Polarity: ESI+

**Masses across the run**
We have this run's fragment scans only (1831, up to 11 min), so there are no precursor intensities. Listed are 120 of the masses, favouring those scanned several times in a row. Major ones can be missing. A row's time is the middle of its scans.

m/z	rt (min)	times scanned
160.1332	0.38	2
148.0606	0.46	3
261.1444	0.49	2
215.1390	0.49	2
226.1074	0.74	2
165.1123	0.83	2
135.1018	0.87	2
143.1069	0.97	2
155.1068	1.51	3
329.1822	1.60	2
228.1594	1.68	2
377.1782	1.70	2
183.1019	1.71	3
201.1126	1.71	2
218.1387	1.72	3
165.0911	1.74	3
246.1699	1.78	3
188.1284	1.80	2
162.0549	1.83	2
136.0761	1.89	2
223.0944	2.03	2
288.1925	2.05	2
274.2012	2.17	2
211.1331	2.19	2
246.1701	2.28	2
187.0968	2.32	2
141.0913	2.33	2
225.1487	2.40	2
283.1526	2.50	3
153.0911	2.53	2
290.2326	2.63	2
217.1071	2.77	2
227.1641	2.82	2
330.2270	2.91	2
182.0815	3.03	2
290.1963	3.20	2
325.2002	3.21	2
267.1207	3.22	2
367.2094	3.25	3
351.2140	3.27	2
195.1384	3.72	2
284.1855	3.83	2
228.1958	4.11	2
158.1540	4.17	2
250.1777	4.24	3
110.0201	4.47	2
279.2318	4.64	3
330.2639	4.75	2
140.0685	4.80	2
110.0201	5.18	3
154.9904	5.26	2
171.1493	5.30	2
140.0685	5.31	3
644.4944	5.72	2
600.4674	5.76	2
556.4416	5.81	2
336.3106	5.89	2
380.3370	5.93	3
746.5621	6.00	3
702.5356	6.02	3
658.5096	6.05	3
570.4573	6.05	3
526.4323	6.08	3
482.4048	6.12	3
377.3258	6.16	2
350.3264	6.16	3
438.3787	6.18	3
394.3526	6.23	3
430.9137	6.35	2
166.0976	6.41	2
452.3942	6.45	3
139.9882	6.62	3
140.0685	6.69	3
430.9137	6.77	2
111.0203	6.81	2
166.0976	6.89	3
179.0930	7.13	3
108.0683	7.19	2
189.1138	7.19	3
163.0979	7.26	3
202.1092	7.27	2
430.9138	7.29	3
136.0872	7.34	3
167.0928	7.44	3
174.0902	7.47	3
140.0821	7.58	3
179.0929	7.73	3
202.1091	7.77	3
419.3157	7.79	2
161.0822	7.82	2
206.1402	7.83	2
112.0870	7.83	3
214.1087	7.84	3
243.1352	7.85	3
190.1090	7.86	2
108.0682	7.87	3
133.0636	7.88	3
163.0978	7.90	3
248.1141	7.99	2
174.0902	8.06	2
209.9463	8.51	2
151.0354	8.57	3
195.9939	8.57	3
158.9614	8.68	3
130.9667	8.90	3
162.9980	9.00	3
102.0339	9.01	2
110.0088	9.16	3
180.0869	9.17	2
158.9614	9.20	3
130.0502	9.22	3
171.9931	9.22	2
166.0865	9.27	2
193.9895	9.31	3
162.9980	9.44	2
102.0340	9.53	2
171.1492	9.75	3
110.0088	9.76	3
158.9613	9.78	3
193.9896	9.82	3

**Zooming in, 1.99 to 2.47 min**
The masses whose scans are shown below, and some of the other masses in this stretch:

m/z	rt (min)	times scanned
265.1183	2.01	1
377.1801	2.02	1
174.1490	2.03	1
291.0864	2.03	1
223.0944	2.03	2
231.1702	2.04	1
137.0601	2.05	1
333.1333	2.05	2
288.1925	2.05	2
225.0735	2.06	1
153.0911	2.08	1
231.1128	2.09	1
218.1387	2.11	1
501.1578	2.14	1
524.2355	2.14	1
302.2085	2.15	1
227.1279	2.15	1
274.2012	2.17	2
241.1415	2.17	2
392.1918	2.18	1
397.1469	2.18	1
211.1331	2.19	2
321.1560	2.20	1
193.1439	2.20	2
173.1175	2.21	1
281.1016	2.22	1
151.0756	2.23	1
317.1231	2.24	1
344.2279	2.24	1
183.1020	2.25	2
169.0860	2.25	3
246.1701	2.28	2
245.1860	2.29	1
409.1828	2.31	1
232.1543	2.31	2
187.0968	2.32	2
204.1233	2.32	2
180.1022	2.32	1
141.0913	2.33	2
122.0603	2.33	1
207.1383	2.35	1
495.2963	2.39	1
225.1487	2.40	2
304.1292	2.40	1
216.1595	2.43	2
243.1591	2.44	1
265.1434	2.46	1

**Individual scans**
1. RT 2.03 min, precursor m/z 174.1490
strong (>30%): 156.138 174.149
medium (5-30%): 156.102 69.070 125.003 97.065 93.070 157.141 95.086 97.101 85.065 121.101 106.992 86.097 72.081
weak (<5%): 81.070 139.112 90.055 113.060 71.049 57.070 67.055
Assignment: The ion is C9H20NO2+.
Annotated peaks:
  174.149 C9H20NO2+ (precursor)
  156.138 C9H18NO+ (H2O lost)
  139.112 C9H15O+ (H2O + NH3 lost)
  121.101 C9H13+ (2 H2O + NH3 lost)
  97.101 C7H13+ (C2H7NO2 lost)
  97.065 C6H9O+
  95.086 C7H11+
  93.070 C7H9+
  90.055 C3H8NO2+ (C6H12 lost)
  86.097 C5H12N+ (C4H8O2 lost)
  85.065 C5H9O+ (C4H11NO lost)
  81.070 C6H9+
  72.081 C4H10N+ (C5H10O2 lost)
  71.049 C4H7O+ (C5H13NO lost)
  69.070 C5H9+ (C4H11NO2 lost)
  67.055 C5H7+
  57.070 C4H9+ (C5H11NO2 lost)

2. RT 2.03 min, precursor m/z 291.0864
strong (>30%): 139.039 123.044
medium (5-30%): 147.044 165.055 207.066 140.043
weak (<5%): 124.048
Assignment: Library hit: epicatechin; C15H14O6; [M+H]+; c1c(O)cc2c(c1O)CC(O)C(c1ccc(O)c(O)c1)O2. The isomer 3`,4,4`,5,7-Pentahydroxyflavan (Oc1cc(O)c2c(c1)OC(c1ccc(O)c(O)c1)CC2O) fits about as well.
Annotated peaks:
  207.066 C11H11O4+ (C4H4O2 lost)
  165.055 C9H9O3+ (C6H6O3 lost)
  147.044 C9H7O2+ (C6H8O4 lost)
  139.039 C7H7O3+ (C8H8O3 lost)
  123.044 C7H7O2+ (C8H8O4 lost)

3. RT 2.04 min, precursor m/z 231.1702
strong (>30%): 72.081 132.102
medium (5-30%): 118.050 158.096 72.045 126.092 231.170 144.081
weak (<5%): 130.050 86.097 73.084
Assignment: Ion C11H23N2O3+, likely [M+H]+ of C11H22N2O3; structure open.
Annotated peaks:
  231.170 C11H23N2O3+ (precursor)
  132.102 C6H14NO2+ (C5H9NO lost)
  130.050 C5H8NO3+ (C6H15N lost)
  126.092 C7H12NO+ (C4H11NO2 lost)
  118.050 C4H8NO3+ (C7H15N lost)
  86.097 C5H12N+ (C6H11NO3 lost)
  72.081 C4H10N+ (C7H13NO3 lost)
  72.045 C3H6NO+ (C8H17NO2 lost)

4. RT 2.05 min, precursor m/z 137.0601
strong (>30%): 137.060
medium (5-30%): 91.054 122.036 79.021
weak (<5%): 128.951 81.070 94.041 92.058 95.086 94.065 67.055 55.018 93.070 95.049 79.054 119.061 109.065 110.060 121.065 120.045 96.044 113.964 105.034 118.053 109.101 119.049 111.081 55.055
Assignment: The ion is C8H9O2+.
Annotated peaks:
  137.060 C8H9O2+ (precursor)
  122.036 C7H6O2+•
  119.049 C8H7O+ (H2O lost)
  109.065 C7H9O+ (CO lost)
  105.034 C7H5O+ (CH4O lost)
  95.049 C6H7O+ (C2H2O lost)
  94.041 C6H6O+•
  93.070 C7H9+ (CO2 lost)
  91.054 C7H7+ (CH2O2 lost)
  81.070 C6H9+ (C2O2 lost)
  79.054 C6H7+ (C2H2O2 lost)
  67.055 C5H7+ (C3H2O2 lost)
  55.055 C4H7+ (C4H2O2 lost)
  55.018 C3H3O+ (C5H6O lost)

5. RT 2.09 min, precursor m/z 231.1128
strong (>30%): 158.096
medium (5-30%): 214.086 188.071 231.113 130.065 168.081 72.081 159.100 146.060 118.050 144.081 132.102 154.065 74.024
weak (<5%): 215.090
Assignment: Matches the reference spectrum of Tetrahydroharman-3-carboxylic acid. Formula C13H14N2O2, ion [M+H]+, structure CC1NC(C(=O)O)Cc2c1[nH]c1ccccc21.
Annotated peaks:
  231.113 C13H15N2O2+ (precursor)
  214.086 C13H12NO2+ (NH3 lost)
  188.071 C11H10NO2+ (C2H5N lost)
  168.081 C12H10N+ (CH5NO2 lost)
  158.096 C11H12N+ (C2H3NO2 lost)
  154.065 C11H8N+ (C2H7NO2 lost)
  146.060 C9H8NO+ (C4H7NO lost)
  144.081 C10H10N+ (C3H5NO2 lost)
  130.065 C9H8N+ indolylmethyl (quinolinium)
  74.024 C2H4NO2+ (C11H11N lost)

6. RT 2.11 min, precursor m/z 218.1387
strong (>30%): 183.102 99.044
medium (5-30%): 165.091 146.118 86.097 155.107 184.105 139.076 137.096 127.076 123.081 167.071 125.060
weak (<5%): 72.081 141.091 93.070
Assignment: The ion is C10H20NO4+.
Annotated peaks:
  183.102 C10H15O3+ (H2O + NH3 lost)
  165.091 C10H13O2+ (2 H2O + NH3 lost)
  155.107 C9H15O2+ (CH5NO2 lost)
  141.091 C8H13O2+ (C2H7NO2 lost)
  139.076 C8H11O2+
  137.096 C9H13O+
  127.076 C7H11O2+ (C3H9NO2 lost)
  125.060 C7H9O2+
  123.081 C8H11O+
  99.044 C5H7O2+ (C5H13NO2 lost)
  93.070 C7H9+

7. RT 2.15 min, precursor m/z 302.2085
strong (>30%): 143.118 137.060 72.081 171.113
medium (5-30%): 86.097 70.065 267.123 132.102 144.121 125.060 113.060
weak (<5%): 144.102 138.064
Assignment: Ion C14H28N3O4+, likely [M+H]+ of C14H27N3O4; structure open.
Annotated peaks:
  171.113 C8H15N2O2+ (C6H13NO2 lost)
  144.102 C7H14NO2+ (C7H14N2O2 lost)
  143.118 C7H15N2O+ (C7H13NO3 lost)
  137.060 C8H9O2+
  132.102 C6H14NO2+ (C8H14N2O2 lost)
  125.060 C7H9O2+ (C7H19N3O2 lost)
  113.060 C6H9O2+ (C8H19N3O2 lost)
  86.097 C5H12N+
  72.081 C4H10N+
  70.065 C4H8N+
Possible structures for C14H27N3O4 [M+H]+ (probability):
  Ala-Val-Leu, CC(C)CC(NC(=O)C(NC(=O)C(C)N)C(C)C)C(=O)O, p=19%
  Ala-Val-Ile, CCC(C)C(NC(=O)C(NC(=O)C(C)N)C(C)C)C(=O)O, p=9%
  something else, p=72%

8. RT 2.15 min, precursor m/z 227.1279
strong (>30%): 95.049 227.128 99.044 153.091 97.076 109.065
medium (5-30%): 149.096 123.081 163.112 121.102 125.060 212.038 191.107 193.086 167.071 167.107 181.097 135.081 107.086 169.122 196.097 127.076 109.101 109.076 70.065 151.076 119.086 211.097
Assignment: Best formula C12H18O4 as [M+H]+; not identified further.
Annotated peaks:
  227.128 C12H19O4+ (precursor)
  211.097 C11H15O4+ (CH4 lost)
  193.086 C11H13O3+
  191.107 C12H15O2+ (2 H2O lost)
  169.122 C10H17O2+ (C2H2O2 lost)
  167.107 C10H15O2+ (C2H4O2 lost)
  167.071 C9H11O3+ (C3H8O lost)
  163.112 C11H15O+ (CH2O2 + H2O lost)
  153.091 C9H13O2+ (C3H6O2 lost)
  151.076 C9H11O2+ (C3H8O2 lost)
  149.096 C10H13O+ (C2H6O3 lost)
  135.081 C9H11O+ (C3H8O3 lost)
  127.076 C7H11O2+ (C5H8O2 lost)
  125.060 C7H9O2+ (C5H10O2 lost)
  123.081 C8H11O+ (C4H8O3 lost)
  121.102 C9H13+ (C3H6O4 lost)
  119.086 C9H11+ (C3H8O4 lost)
  109.101 C8H13+ (C4H6O4 lost)
  109.065 C7H9O+ (C5H10O3 lost)
  107.086 C8H11+ (C4H8O4 lost)
  99.044 C5H7O2+ (C7H12O2 lost)
  95.049 C6H7O+ (C6H12O3 lost)

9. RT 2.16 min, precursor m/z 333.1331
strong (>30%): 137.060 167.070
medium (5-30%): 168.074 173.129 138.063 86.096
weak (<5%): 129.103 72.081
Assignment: The ion is C18H21O6+.
Annotated peaks:
  167.070 C9H11O3+ (C9H10O3 lost)
  137.060 C8H9O2+ (C10H12O4 lost)

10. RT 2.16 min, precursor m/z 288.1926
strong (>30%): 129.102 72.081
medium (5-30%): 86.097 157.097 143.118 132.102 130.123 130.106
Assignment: Ion C13H26N3O4+, likely [M+H]+ of C13H25N3O4; structure open.
Annotated peaks:
  157.097 C7H13N2O2+ (C6H13NO2 lost)
  143.118 C7H15N2O+ (C6H11NO3 lost)
  132.102 C6H14NO2+ (C7H12N2O2 lost)
  130.123 C7H16NO+ (C6H10N2O3 lost)
  129.102 C6H13N2O+ (C7H13NO3 lost)
  86.097 C5H12N+
  72.081 C4H10N+
Possible structures for C13H25N3O4 [M+H]+ (probability):
  Gly-Val-Leu, CC(C)CC(NC(=O)C(NC(=O)CN)C(C)C)C(=O)O, p=32%
  Gly-Val-Ile, CCC(C)C(NC(=O)C(NC(=O)CN)C(C)C)C(=O)O, p=7%
  something else, p=61%

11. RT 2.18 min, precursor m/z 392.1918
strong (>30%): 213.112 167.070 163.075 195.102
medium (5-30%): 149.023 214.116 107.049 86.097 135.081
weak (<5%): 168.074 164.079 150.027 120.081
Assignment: The ion is C17H30NO9+.
Annotated peaks:
  213.112 C11H17O4+ (C6H13NO5 lost)
  195.102 C11H15O3+ (C6H15NO6 lost)
  167.070 C9H11O3+
  163.075 C10H11O2+
  149.023 C8H5O3+
  135.081 C9H11O+
  107.049 C7H7O+

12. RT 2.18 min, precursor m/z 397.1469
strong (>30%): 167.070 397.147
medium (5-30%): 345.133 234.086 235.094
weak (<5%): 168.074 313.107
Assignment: Ion C17H26NaO9+, likely [M+Na]+ of C17H26O9; structure open.
Annotated peaks:
  397.147 C17H26NaO9+ (precursor)
  235.094 C11H16NaO4+ (C6H10O5 lost)
  167.070 C9H11O3+
Possible structures for C17H26O9 [M+Na]+ (probability):
  Dihydrosyringin, COc1cc(CCCO)cc(OC)c1OC1OC(CO)C(O)C(O)C1O, p=43%
  something else, p=57%

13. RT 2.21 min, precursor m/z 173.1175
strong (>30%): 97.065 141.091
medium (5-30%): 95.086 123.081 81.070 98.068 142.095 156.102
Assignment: Ion C9H17O3+, likely [M+H]+ of C9H16O3; structure open.
Annotated peaks:
  141.091 C8H13O2+ (CH4O lost)
  123.081 C8H11O+
  97.065 C6H9O+ (C3H8O2 lost)
  95.086 C7H11+ (C2H6O3 lost)
  81.070 C6H9+ (C3H8O3 lost)
Possible structures for C9H16O3 [M+H]+ (probability):
  methyl 3-(oxan-3-yl)propanoate, COC(=O)CCC1CCCOC1, p=11%
  something else, p=89%

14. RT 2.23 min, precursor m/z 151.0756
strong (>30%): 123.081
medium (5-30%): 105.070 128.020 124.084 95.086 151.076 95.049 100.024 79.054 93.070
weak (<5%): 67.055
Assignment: The ion is C9H11O2+.
Annotated peaks:
  151.076 C9H11O2+ (precursor)
  123.081 C8H11O+ (CO lost)
  105.070 C8H9+ (CH2O2 lost)
  95.086 C7H11+ (C2O2 lost)
  95.049 C6H7O+ (C3H4O lost)
  93.070 C7H9+ (C2H2O2 lost)
  79.054 C6H7+ (C3H4O2 lost)
  67.055 C5H7+ (C4H4O2 lost)

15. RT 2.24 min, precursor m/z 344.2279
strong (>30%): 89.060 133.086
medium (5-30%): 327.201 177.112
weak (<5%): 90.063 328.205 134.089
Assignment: C14H30O8, seen as [M+NH4]+; assigned to heptaethylene glycol, OCCOCCOCCOCCOCCOCCOCCO.
Annotated peaks:
  327.201 C14H31O8+ (NH3 lost)
  177.112 C8H17O4+ (*CCOCCOCCOCCO)
  133.086 C6H13O3+ (*CCOCCOCCO)
  89.060 C4H9O2+ (*CCOCCO)
Possible structures for C14H30O8 [M+NH4]+ (probability):
  heptaethylene glycol, OCCOCCOCCOCCOCCOCCOCCO, p=96%
  something else, p=4%

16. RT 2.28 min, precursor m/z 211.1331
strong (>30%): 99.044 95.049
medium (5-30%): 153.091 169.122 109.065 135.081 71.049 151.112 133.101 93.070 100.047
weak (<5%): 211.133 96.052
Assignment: The ion is C12H19O3+.
Annotated peaks:
  211.133 C12H19O3+ (precursor)
  169.122 C10H17O2+ (C2H2O lost)
  153.091 C9H13O2+ (C3H6O lost)
  151.112 C10H15O+ (C2H4O2 lost)
  135.081 C9H11O+ (C3H8O2 lost)
  133.101 C10H13+ (C2H6O3 lost)
  109.065 C7H9O+ (C5H10O2 lost)
  99.044 C5H7O2+ (C7H12O lost)
  95.049 C6H7O+ (C6H12O2 lost)
  93.070 C7H9+ (C5H10O3 lost)
  71.049 C4H7O+ (C8H12O2 lost)

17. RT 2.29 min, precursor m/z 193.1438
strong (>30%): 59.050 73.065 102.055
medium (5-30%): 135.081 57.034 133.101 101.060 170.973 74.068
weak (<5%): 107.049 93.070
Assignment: Ion C9H21O4+, likely [M+H]+ of C9H20O4; structure open.
Annotated peaks:
  101.060 C5H9O2+
  93.070 C7H9+
  73.065 C4H9O+ (C5H12O3 lost)
  59.050 C3H7O+ (C6H14O3 lost)
  57.034 C3H5O+

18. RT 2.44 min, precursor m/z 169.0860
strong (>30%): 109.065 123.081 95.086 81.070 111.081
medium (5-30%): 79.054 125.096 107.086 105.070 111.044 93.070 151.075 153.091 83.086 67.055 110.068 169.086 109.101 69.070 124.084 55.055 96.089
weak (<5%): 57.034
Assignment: The ion is C9H13O3+.
Annotated peaks:
  169.086 C9H13O3+ (precursor)
  151.075 C9H11O2+ (H2O lost)
  125.096 C8H13O+ (CO2 lost)
  123.081 C8H11O+ (CH2O2 lost)
  111.081 C7H11O+ (C2H2O2 lost)
  111.044 C6H7O2+ (C3H6O lost)
  109.065 C7H9O+ (C2H4O2 lost)
  107.086 C8H11+ (CH2O3 lost)
  105.070 C8H9+ (CH2O2 + H2O lost)
  95.086 C7H11+ (C2H2O3 lost)
  93.070 C7H9+ (C2H4O3 lost)
  83.086 C6H11+ (C3H2O3 lost)
  81.070 C6H9+ (C3H4O3 lost)
  79.054 C6H7+ (C3H6O3 lost)
  69.070 C5H9+ (C4H4O3 lost)
  67.055 C5H7+ (C4H6O3 lost)
  57.034 C3H5O+ (C6H8O2 lost)
  55.055 C4H7+ (C5H6O3 lost)

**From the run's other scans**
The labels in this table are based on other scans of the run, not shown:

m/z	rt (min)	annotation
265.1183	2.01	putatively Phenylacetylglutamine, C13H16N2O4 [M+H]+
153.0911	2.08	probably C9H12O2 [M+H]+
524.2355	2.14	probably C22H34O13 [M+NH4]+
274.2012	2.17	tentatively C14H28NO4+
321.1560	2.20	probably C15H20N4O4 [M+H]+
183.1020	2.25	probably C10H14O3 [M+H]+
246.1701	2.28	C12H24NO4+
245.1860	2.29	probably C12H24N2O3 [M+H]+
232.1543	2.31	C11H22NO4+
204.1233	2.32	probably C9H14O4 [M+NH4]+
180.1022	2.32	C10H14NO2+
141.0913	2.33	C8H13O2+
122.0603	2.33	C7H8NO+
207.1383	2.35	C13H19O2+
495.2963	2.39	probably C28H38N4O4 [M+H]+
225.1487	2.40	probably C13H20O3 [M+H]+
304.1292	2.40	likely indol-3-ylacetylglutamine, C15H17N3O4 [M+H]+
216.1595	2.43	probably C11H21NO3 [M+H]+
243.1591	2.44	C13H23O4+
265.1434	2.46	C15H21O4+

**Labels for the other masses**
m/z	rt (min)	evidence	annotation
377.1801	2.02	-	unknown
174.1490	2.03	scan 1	C9H20NO2+
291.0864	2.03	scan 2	putatively epicatechin or an isomer, C15H14O6 [M+H]+
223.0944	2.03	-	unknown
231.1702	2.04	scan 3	probably C11H22N2O3 [M+H]+
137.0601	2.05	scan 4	C8H9O2+
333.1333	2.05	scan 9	C18H21O6+
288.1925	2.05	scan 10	probably C13H25N3O4 [M+H]+
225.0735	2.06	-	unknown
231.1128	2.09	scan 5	putatively Tetrahydroharman-3-carboxylic acid, C13H14N2O2 [M+H]+
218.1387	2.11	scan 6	C10H20NO4+
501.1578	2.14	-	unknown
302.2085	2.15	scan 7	probably C14H27N3O4 [M+H]+
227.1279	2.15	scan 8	probably C12H18O4 [M+H]+
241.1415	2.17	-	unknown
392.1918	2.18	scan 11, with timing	probably [M+NH4]+ of the molecule that gives 397.1469 (C17H26O9)
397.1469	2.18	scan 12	probably C17H26O9 [M+Na]+
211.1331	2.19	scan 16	C12H19O3+
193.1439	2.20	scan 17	probably C9H20O4 [M+H]+
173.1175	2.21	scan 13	probably C9H16O3 [M+H]+
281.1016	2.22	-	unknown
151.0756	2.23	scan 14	C9H11O2+
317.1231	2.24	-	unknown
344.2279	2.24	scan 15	heptaethylene glycol, C14H30O8 [M+NH4]+, usually a lab contaminant
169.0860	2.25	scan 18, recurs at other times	C9H13O3+ (perhaps background, or a peak's tail)
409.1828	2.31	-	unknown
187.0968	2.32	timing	probably [M+H]+ of the molecule that gives 204.1233 (C9H14O4)

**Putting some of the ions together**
- At 2.18 min, 2 masses probably come from one molecule, C17H26O9: 397.1469 [M+Na]+ and 392.1918 [M+NH4]+.
- At 2.32 min, 2 masses probably come from one molecule, C9H14O4: 204.1233 [M+NH4]+ and 187.0968 [M+H]+.